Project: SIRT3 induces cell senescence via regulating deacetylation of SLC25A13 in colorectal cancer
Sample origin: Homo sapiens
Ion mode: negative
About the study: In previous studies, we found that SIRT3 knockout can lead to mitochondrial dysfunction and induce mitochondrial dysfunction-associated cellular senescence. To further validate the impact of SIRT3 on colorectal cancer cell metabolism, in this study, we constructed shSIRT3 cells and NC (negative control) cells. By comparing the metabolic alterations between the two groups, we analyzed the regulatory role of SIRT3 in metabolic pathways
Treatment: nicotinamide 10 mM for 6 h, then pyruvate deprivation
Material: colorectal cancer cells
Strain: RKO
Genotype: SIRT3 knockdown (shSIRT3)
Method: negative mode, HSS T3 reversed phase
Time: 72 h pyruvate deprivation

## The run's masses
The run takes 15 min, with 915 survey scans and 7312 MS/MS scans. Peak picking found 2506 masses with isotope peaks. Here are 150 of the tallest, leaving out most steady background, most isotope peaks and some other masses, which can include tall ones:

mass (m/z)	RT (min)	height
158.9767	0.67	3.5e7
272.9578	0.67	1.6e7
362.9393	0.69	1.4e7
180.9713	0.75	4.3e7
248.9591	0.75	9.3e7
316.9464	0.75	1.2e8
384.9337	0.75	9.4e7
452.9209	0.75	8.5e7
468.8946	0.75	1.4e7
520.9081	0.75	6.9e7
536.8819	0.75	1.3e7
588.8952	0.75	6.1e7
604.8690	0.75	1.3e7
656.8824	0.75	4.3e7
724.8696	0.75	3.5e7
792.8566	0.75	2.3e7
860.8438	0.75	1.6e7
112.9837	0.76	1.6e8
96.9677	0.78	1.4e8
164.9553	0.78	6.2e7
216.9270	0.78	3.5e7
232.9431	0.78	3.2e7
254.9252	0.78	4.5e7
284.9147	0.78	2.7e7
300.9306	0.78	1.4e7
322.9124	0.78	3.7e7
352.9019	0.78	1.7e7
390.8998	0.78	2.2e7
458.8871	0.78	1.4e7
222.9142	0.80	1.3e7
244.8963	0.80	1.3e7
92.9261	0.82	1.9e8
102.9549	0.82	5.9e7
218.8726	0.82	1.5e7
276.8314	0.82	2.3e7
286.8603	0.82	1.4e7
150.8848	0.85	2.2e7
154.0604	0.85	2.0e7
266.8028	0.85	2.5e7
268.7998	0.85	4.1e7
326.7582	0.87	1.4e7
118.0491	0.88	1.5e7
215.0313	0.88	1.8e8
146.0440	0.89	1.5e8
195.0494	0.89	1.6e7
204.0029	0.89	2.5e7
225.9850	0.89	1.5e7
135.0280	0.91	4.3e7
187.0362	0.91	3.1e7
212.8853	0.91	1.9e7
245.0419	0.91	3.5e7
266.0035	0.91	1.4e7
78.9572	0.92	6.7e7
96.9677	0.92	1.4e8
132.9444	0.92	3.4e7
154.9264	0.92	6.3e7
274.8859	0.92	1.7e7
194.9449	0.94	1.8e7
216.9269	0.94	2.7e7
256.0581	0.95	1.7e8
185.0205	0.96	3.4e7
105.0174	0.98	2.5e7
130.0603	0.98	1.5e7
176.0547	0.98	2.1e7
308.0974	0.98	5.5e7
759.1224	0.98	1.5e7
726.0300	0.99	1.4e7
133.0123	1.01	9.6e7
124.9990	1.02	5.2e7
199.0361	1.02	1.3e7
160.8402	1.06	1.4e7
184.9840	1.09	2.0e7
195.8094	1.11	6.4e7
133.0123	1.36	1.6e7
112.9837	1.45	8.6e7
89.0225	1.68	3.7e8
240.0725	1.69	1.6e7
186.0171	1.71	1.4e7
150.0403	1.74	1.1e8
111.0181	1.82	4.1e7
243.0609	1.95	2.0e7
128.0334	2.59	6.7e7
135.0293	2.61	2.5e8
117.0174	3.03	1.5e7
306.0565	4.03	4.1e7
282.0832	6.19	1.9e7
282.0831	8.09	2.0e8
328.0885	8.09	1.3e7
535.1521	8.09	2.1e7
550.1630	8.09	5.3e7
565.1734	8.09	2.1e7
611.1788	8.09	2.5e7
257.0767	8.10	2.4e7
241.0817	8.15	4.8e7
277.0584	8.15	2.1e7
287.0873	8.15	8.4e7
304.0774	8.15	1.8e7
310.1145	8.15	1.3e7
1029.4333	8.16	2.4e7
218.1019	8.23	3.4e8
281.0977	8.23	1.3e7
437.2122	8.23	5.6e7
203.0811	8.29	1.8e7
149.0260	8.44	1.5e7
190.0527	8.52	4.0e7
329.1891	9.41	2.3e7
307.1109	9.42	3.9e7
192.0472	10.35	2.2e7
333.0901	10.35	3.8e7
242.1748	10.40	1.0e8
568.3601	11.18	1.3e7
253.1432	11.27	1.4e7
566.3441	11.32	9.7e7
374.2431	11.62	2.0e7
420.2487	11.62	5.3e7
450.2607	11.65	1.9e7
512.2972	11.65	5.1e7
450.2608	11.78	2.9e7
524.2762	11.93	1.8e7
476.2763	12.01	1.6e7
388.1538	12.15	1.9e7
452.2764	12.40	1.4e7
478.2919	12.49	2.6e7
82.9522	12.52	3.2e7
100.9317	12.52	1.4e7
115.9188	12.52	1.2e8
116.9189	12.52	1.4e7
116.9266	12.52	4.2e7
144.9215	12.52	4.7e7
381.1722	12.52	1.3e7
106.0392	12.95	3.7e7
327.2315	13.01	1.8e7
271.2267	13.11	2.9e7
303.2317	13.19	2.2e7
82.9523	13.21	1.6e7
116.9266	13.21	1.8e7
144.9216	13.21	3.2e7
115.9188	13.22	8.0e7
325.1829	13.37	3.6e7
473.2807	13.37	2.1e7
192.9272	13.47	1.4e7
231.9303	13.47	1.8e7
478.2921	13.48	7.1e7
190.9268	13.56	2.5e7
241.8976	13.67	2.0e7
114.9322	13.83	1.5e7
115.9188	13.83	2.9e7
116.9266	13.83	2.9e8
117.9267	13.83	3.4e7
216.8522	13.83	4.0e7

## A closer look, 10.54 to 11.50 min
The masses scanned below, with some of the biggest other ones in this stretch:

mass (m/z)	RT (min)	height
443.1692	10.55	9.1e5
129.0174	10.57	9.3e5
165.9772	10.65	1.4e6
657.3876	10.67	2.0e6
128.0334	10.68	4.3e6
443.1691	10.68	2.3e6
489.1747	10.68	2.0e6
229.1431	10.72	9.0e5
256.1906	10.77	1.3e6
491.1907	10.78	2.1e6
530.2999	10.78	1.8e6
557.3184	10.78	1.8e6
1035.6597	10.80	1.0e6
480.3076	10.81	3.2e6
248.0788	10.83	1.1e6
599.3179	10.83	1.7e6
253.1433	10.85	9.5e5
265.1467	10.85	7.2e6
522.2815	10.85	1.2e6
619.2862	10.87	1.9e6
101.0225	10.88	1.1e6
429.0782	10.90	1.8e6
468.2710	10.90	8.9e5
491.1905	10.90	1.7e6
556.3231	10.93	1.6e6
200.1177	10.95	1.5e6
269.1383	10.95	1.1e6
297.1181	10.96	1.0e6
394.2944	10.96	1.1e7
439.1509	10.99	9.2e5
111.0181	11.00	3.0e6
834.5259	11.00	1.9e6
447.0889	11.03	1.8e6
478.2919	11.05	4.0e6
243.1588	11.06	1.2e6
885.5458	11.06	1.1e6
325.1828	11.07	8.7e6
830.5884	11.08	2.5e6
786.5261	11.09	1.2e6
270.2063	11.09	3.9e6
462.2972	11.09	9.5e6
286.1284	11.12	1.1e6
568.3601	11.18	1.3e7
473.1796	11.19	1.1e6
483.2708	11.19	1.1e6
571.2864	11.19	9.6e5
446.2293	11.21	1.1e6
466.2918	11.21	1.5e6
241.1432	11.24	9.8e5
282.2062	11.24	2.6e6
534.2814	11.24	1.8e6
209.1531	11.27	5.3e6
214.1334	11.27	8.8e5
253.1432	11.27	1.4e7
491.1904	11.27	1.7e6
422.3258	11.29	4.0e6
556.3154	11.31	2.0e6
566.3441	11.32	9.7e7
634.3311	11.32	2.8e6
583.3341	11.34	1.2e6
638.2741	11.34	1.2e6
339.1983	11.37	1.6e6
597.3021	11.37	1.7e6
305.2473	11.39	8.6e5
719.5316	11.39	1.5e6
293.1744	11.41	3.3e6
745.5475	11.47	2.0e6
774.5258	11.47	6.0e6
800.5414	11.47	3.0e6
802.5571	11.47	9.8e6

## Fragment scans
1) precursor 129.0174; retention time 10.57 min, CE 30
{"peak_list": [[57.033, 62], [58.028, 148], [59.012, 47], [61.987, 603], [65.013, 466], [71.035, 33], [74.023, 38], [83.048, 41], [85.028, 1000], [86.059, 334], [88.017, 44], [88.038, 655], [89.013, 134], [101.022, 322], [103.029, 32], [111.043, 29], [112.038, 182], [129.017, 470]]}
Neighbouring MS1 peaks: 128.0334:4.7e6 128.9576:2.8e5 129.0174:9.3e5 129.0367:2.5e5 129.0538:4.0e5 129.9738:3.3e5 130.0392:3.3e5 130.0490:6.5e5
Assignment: Precursor loses CO to 101.022, CO2 to 85.028. The spectrum may be mixed.

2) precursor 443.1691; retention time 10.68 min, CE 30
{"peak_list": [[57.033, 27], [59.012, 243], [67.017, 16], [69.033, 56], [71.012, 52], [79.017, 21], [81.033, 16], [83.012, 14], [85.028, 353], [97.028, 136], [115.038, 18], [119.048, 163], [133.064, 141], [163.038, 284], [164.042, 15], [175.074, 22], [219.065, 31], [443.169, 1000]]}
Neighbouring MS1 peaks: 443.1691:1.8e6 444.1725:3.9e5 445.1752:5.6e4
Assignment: Composition C24H27O8-; not identified further. Another ion of the same compound would help confirm this.

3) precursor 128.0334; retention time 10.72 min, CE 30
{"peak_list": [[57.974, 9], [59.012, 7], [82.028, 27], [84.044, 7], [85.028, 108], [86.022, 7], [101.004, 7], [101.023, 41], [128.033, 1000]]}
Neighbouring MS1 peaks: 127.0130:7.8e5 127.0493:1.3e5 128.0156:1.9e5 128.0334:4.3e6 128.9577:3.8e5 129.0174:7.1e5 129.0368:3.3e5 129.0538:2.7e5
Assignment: Precursor loses HCN to 101.023, HNCO to 85.028, CH2O2 to 82.028.

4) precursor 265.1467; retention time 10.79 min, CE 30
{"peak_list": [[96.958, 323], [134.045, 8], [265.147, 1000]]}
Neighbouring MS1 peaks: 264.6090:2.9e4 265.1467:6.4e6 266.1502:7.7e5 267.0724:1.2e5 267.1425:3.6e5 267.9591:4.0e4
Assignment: [M-H]- of C12H26O4S; probably Dodecyl sulfate, CCCCCCCCCCCCOS(=O)(=O)O or a near isomer.

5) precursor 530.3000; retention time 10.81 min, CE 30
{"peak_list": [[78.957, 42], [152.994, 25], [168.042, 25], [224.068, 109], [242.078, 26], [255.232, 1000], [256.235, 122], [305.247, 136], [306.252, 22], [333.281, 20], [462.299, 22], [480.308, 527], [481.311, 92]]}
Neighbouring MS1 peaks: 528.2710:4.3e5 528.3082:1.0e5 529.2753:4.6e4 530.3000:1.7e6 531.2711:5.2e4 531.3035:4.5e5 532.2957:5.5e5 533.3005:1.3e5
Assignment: Probably LPC 16:0, C24H50NO7P, as [M+Cl]-. Estimated probability 0.84.
Annotated peaks: 255.232 C16H31O2-

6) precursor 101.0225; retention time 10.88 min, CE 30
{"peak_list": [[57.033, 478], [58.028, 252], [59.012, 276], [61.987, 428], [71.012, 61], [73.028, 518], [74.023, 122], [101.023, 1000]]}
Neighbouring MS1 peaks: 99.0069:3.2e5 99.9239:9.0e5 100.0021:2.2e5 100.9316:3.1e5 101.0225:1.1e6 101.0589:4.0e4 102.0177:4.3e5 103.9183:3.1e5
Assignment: Precursor loses CO to 73.028, CH2O to 71.012, C2H2O to 59.012, CO2 to 57.033.

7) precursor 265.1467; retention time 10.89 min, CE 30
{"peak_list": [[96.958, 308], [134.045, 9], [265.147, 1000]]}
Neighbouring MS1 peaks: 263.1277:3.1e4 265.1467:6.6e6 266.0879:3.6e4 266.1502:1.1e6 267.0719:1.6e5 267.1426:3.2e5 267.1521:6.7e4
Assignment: [M-H]- of C12H26O4S; probably Dodecyl sulfate, CCCCCCCCCCCCOS(=O)(=O)O or a near isomer.

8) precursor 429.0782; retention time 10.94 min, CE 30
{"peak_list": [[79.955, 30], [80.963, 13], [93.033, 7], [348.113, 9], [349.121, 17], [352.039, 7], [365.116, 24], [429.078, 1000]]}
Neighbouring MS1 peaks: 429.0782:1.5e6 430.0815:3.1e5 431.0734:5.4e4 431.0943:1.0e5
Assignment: C25H17O5S-; most likely C25H18O5S as [M-H]-. No structure assigned. Estimated probability 0.95.
Annotated peaks: 429.078 C25H17O5S- precursor | 365.116 C25H17O3- loss of O2S | 352.039 C19H12O5S-• | 349.121 C25H17O2- loss of SO3 | 348.113 C25H16O2-•

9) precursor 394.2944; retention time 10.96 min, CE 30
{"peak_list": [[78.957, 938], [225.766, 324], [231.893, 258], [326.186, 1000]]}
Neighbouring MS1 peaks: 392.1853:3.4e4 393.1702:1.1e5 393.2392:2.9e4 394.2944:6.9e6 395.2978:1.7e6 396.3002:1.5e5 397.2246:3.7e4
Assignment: Ion formula probably C23H40NO4-. Some main peaks are unassigned, so the spectrum may be mixed.

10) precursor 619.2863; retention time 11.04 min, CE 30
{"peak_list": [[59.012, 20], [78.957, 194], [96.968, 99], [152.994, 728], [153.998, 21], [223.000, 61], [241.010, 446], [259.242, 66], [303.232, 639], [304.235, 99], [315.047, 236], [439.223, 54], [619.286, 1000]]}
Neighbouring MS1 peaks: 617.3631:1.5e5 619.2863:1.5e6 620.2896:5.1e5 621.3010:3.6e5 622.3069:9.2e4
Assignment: lysophosphatidylinositol; LPI 20:4; C29H49O12P; [M-H]-.
Annotated peaks: 619.286 C29H48O12P- precursor | 439.223 C23H36O6P- | 315.047 C9H16O10P- | 303.232 C20H31O2- | 259.242 C19H31- | 241.010 C6H10O8P- | 223.000 C6H8O7P- | 152.994 C3H6O5P-

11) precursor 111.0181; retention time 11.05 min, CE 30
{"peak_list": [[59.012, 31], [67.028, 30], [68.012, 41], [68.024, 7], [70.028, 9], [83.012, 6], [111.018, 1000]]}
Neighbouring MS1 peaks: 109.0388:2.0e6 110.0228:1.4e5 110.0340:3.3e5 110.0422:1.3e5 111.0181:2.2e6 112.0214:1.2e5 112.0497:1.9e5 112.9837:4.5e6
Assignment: Precursor loses HNCO to 68.012, CO2 to 67.028.

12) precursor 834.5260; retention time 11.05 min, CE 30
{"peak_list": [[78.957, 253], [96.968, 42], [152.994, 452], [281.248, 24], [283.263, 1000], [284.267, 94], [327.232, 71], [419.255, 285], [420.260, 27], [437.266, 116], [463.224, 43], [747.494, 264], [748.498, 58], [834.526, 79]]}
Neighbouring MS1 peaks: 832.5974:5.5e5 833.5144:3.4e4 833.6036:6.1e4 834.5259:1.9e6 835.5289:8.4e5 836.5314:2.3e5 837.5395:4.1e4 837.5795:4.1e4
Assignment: phosphatidylserine; PS 18:0_22:6; C46H78NO10P; [M-H]-. Double-bond positions are not determined.
Annotated peaks: 834.526 C46H77NO10P- precursor | 747.494 C43H72O8P- loss of C3H5NO2 | 327.232 C22H31O2- | 283.263 C18H35O2- | 152.994 C3H6O5P-

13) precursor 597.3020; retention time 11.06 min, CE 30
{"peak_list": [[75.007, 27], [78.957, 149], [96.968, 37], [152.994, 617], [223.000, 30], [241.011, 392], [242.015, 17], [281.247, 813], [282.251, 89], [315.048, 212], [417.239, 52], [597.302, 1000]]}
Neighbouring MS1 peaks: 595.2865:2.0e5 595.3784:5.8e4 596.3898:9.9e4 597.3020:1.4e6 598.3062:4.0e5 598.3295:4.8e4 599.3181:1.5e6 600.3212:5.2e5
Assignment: Level 3: LPI 18:1 | C27H51O12P | [M-H]-.
Annotated peaks: 597.302 C27H50O12P- precursor | 417.239 C21H38O6P- | 315.048 C9H16O10P- | 281.247 C18H33O2- | 241.011 C6H10O8P- | 152.994 C3H6O5P-

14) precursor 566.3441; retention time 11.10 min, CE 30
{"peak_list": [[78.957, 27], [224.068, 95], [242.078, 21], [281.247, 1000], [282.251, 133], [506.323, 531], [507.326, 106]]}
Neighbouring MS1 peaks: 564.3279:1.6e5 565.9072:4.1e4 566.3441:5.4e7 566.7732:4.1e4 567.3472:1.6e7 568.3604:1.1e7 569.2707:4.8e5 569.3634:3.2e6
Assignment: Fragments are those of a lysophosphatidylcholine. Mass fits LPC 18:1, C26H52NO7P, as [M+HCOO]-.
Annotated peaks: 506.323 C25H49NO7P- loss of C2H4O2 | 281.247 C18H33O2- | 224.068 C7H15NO5P-

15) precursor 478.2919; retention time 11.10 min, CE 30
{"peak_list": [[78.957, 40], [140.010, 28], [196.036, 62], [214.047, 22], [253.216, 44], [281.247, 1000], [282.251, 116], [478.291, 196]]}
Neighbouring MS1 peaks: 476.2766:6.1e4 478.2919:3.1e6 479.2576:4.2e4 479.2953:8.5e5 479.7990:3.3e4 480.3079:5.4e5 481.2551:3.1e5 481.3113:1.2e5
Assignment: Level 3: LPE 18:1 | C23H46NO7P | [M-H]-.
Annotated peaks: 478.291 C23H45NO7P- precursor | 281.247 C18H33O2- | 253.216 C16H29O2- | 196.036 C5H11NO5P-

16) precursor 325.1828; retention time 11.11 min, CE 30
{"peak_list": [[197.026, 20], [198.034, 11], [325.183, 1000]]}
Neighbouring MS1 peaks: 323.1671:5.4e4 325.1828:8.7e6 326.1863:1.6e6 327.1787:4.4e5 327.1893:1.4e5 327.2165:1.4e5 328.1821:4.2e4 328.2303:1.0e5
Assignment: C18H29O3S-; most likely C18H30O3S as [M-H]-. No structure assigned. Estimated probability 0.99.
Structure candidates for C18H30O3S [M-H]-, most likely first: 4-(2-methylundecan-2-yl)benzenesulfonic acid, CCCCCCCCCC(C)(C)c1ccc(S(=O)(=O)O)cc1 (0.07) | 4-(2,4,4,6,6-pentamethylheptan-2-yl)benzenesulfonic acid, CC(C)(C)CC(C)(C)CC(C)(C)c1ccc(S(=O)(=O)O)cc1 (0.04) | not listed (0.89)
Annotated peaks: 325.183 C18H29O3S- precursor | 198.034 C9H10O3S-• | 197.026 C9H9O3S-

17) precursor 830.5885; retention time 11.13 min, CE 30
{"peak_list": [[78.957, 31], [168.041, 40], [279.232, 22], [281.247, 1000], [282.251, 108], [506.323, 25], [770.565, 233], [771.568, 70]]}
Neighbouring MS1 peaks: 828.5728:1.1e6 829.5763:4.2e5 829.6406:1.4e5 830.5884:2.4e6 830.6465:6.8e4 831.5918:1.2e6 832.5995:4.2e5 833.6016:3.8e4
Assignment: PC 18:1_18:1, C44H84NO8P, [M+HCOO]-; phosphatidylcholine by its class-specific fragments. Double-bond positions are not determined.
Annotated peaks: 770.565 C43H81NO8P- loss of C2H4O2 | 281.247 C18H33O2- | 168.041 C4H11NO4P-

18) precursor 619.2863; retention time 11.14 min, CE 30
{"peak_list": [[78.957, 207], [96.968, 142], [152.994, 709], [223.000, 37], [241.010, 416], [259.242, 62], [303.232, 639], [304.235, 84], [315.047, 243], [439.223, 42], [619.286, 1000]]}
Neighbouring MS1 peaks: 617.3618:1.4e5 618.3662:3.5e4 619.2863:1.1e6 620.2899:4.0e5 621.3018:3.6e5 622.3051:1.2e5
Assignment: Lipid: LPI 20:4 (C29H49O12P, [M-H]-).
Annotated peaks: 619.286 C29H48O12P- precursor | 439.223 C23H36O6P- | 315.047 C9H16O10P- | 303.232 C20H31O2- | 259.242 C19H31- | 241.010 C6H10O8P- | 223.000 C6H8O7P- | 152.994 C3H6O5P-

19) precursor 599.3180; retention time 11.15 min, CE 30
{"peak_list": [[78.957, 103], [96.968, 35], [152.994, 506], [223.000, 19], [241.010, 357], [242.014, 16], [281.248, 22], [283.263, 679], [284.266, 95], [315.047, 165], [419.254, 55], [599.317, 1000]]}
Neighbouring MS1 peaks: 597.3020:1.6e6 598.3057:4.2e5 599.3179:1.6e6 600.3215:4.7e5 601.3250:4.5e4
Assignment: Fragments are those of a lysophosphatidylinositol. Mass fits LPI 18:0, C27H53O12P, as [M-H]-.
Annotated peaks: 599.317 C27H52O12P- precursor | 419.254 C21H40O6P- | 315.047 C9H16O10P- | 283.263 C18H35O2- | 241.010 C6H10O8P- | 152.994 C3H6O5P-

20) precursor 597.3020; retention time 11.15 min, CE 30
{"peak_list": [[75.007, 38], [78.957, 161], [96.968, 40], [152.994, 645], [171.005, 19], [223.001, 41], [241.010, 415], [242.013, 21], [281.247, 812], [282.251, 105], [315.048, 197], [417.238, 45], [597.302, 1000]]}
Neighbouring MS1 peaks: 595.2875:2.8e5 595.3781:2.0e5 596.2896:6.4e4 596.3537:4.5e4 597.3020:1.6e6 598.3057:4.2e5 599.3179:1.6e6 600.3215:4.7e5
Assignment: Fragments are those of a lysophosphatidylinositol. Mass fits LPI 18:1, C27H51O12P, as [M-H]-.
Annotated peaks: 597.302 C27H50O12P- precursor | 417.238 C21H38O6P- | 315.048 C9H16O10P- | 281.247 C18H33O2- | 241.010 C6H10O8P- | 223.001 C6H8O7P- | 152.994 C3H6O5P-

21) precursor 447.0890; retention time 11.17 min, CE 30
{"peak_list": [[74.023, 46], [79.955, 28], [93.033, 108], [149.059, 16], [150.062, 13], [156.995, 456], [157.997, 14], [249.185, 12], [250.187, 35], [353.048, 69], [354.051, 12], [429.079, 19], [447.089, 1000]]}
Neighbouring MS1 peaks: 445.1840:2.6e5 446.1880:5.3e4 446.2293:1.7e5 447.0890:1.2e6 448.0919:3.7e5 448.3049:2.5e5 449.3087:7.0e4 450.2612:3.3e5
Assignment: Best formula C14H16F3N8O4P as [M-H]-; not identified further.
Annotated peaks: 447.089 C14H15F3N8O4P- precursor | 429.079 C14H13F3N8O3P- loss of H2O

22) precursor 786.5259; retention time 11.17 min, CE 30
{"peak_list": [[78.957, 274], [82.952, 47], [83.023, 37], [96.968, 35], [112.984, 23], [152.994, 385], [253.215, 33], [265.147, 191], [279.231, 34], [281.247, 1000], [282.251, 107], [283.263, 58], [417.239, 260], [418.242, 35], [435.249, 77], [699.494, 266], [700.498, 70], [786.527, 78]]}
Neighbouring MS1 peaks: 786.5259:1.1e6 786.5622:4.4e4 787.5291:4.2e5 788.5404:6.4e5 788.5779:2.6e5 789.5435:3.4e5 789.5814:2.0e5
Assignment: Lipid: PS 18:1_18:1 (C42H78NO10P, [M-H]-).
Annotated peaks: 786.527 C42H77NO10P- precursor | 699.494 C39H72O8P- loss of C3H5NO2 | 435.249 C21H40O7P- | 417.239 C21H38O6P- | 283.263 C18H35O2- | 281.247 C18H33O2- | 152.994 C3H6O5P-

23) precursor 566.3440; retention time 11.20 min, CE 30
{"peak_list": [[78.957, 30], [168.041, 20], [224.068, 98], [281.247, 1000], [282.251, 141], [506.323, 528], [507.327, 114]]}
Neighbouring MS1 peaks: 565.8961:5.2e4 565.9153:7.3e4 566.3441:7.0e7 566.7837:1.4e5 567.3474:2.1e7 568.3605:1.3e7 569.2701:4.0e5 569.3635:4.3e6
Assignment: [M+HCOO]- of LPC 18:1, C26H52NO7P (rule-based lipid annotation).
Annotated peaks: 506.323 C25H49NO7P- loss of C2H4O2 | 281.247 C18H33O2- | 224.068 C7H15NO5P-

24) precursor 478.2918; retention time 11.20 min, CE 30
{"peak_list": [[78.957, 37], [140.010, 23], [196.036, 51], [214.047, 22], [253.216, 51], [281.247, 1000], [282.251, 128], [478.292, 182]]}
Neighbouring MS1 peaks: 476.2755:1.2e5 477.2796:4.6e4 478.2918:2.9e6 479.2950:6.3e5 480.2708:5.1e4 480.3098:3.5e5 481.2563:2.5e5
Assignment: lysophosphatidylethanolamine; LPE 18:1; C23H46NO7P; [M-H]-.
Annotated peaks: 478.292 C23H45NO7P- precursor | 281.247 C18H33O2- | 253.216 C16H29O2- | 196.036 C5H11NO5P-

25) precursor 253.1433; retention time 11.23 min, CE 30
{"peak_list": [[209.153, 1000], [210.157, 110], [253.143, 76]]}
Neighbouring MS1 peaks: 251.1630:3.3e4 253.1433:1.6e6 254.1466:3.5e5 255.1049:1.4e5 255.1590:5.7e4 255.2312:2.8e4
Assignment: [M-H]- of C14H22O4, probably C=C1C(=O)OC(CCCCCCCC)C1C(=O)O. Estimated probability 0.81.
Structure candidates for C14H22O4 [M-H]-, most likely first: C=C1C(=O)OC(CCCCCCCC)C1C(=O)O (0.81) | not listed (0.19)
Annotated peaks: 253.143 C14H21O4- precursor | 209.153 C13H21O2- loss of CO2

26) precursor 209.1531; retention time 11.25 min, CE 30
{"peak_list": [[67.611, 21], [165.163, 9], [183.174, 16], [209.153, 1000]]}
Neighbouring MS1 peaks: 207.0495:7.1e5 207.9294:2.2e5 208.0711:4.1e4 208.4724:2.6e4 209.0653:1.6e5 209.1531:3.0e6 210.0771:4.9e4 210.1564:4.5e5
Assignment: Appears at about the same time as scan 25, which has this ion among its fragments, so it may be a piece broken off in the ion source. From this scan alone: Composition C13H21O2-; not identified further. Possibly formed in the source.

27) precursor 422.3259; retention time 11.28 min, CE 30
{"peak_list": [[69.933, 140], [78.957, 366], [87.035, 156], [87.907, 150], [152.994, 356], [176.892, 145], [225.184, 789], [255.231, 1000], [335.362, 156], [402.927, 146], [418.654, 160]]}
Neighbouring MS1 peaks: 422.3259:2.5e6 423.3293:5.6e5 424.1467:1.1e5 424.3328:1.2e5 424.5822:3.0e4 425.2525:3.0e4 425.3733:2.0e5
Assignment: Composition C25H44NO4-; not identified further. A better scan would help confirm this. Estimated probability 0.92.
Annotated peaks: 255.231 C16H31O2- | 225.184 C14H25O2-

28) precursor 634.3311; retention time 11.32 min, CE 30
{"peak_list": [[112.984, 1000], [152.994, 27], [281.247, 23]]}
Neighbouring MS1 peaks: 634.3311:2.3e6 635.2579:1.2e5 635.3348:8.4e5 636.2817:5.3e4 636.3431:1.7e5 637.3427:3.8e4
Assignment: This mass peaks at the same time as that of scan 14, and the two masses fit one molecule, C26H52NO7P, as [M+HCOO]- there and [M+HCOO+HCOONa]- here. That would make the ion C28H54NNaO11P-.

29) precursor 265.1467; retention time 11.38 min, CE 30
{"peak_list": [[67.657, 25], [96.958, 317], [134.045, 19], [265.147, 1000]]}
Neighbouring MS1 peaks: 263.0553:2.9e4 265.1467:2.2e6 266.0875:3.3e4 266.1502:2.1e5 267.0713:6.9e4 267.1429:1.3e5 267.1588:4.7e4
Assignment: [M-H]- of C12H26O4S; probably Dodecyl sulfate, CCCCCCCCCCCCOS(=O)(=O)O or a near isomer.

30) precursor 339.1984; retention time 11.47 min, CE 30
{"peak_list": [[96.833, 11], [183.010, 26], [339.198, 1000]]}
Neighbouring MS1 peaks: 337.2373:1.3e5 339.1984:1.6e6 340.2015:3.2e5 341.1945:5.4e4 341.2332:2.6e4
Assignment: C19H31O3S-; most likely C19H32O3S as [M-H]-. No structure assigned. Estimated probability 0.88. Likely class: Benzene and substituted derivatives. A better scan would help confirm this.
Annotated peaks: 339.198 C19H31O3S- precursor | 183.010 C8H7O3S-

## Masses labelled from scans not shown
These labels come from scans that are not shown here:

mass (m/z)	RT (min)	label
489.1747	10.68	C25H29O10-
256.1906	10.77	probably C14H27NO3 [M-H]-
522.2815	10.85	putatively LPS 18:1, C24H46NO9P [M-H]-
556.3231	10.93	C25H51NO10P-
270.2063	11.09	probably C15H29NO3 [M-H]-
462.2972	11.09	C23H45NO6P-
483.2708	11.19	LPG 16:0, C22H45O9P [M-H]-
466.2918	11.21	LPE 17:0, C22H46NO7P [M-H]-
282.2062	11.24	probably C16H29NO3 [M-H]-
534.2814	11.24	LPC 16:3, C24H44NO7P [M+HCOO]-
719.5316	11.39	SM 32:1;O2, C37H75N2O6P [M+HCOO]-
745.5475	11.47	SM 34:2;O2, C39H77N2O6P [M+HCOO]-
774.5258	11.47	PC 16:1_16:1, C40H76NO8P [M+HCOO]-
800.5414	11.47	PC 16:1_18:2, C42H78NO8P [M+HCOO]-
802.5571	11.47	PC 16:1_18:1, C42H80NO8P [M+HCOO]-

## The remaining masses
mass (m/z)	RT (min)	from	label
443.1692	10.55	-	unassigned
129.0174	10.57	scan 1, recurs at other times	unassigned (perhaps background, or a peak's tail)
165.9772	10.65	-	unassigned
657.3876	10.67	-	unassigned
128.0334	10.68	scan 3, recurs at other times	unassigned (perhaps background, or a peak's tail)
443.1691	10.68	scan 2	probably C24H27O8-
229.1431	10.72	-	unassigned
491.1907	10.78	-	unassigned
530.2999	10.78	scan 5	likely LPC 16:0, C24H50NO7P [M+Cl]-
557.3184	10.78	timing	probably [M+NO3]- of the molecule that gives 530.2999 (likely LPC 16:0)
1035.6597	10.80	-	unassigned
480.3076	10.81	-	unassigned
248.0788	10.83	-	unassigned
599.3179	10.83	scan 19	LPI 18:0, C27H53O12P [M-H]-
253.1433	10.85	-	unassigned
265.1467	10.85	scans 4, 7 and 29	likely Dodecyl sulfate or an isomer, C12H26O4S [M-H]-, usually a lab contaminant
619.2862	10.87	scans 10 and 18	LPI 20:4, C29H49O12P [M-H]-
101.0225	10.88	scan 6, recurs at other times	unassigned (perhaps background, or a peak's tail)
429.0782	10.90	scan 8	probably C25H18O5S [M-H]-
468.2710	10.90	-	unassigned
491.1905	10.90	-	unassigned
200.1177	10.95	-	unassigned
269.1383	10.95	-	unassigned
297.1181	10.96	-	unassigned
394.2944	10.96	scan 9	tentatively C23H40NO4- (the spectrum may be mixed)
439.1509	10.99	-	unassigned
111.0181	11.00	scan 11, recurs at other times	unassigned (perhaps background, or a peak's tail)
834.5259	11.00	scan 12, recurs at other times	PS 18:0_22:6, C46H78NO10P [M-H]- (perhaps background, or a peak's tail)
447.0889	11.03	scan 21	probably C14H16F3N8O4P [M-H]-
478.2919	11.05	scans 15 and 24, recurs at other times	LPE 18:1, C23H46NO7P [M-H]- (perhaps background, or a peak's tail)
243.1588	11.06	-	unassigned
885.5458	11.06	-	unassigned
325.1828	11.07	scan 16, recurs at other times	probably C18H30O3S [M-H]- (perhaps background, or a peak's tail)
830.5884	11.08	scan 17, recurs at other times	PC 18:1_18:1, C44H84NO8P [M+HCOO]- (perhaps background, or a peak's tail)
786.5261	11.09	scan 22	PS 18:1_18:1, C42H78NO10P [M-H]-
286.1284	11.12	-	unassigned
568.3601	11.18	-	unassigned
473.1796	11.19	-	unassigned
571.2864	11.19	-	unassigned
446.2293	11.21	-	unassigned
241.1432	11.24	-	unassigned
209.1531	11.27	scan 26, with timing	C13H21O2-, probably an in-source fragment of the molecule that gives 253.1432 (likely C=C1C(=O)OC(CCCCCCCC)C1C(=O)O)
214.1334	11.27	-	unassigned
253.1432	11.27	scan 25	likely C=C1C(=O)OC(CCCCCCCC)C1C(=O)O, C14H22O4 [M-H]-
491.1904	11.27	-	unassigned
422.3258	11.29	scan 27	probably C25H44NO4-
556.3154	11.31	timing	probably [M+Cl]- of the molecule that gives 566.3441 (LPC 18:1)
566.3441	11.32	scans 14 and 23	LPC 18:1, C26H52NO7P [M+HCOO]-
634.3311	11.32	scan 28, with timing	probably [M+HCOO+HCOONa]- of the molecule that gives 566.3441 (LPC 18:1)
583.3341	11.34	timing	probably [M+NO3]- of the molecule that gives 566.3441 (LPC 18:1)
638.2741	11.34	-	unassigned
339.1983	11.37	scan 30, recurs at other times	probably C19H32O3S [M-H]- (perhaps background, or a peak's tail)
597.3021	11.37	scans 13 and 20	LPI 18:1, C27H51O12P [M-H]-
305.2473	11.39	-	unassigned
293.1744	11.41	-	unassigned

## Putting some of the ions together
- At 10.78 min, 2 masses probably come from one molecule, likely LPC 16:0 (C24H50NO7P): 530.2999 [M+Cl]- and 557.3184 [M+NO3]-.
- At 11.27 min, 2 masses probably come from one molecule, likely C=C1C(=O)OC(CCCCCCCC)C1C(=O)O (C14H22O4): 253.1432 [M-H]- and 209.1531 fragment.
- At 11.32 min, 4 masses probably come from one molecule, LPC 18:1 (C26H52NO7P): 566.3441 [M+HCOO]-, 556.3154 [M+Cl]-, 583.3341 [M+NO3]- and 634.3311 [M+HCOO+HCOONa]-.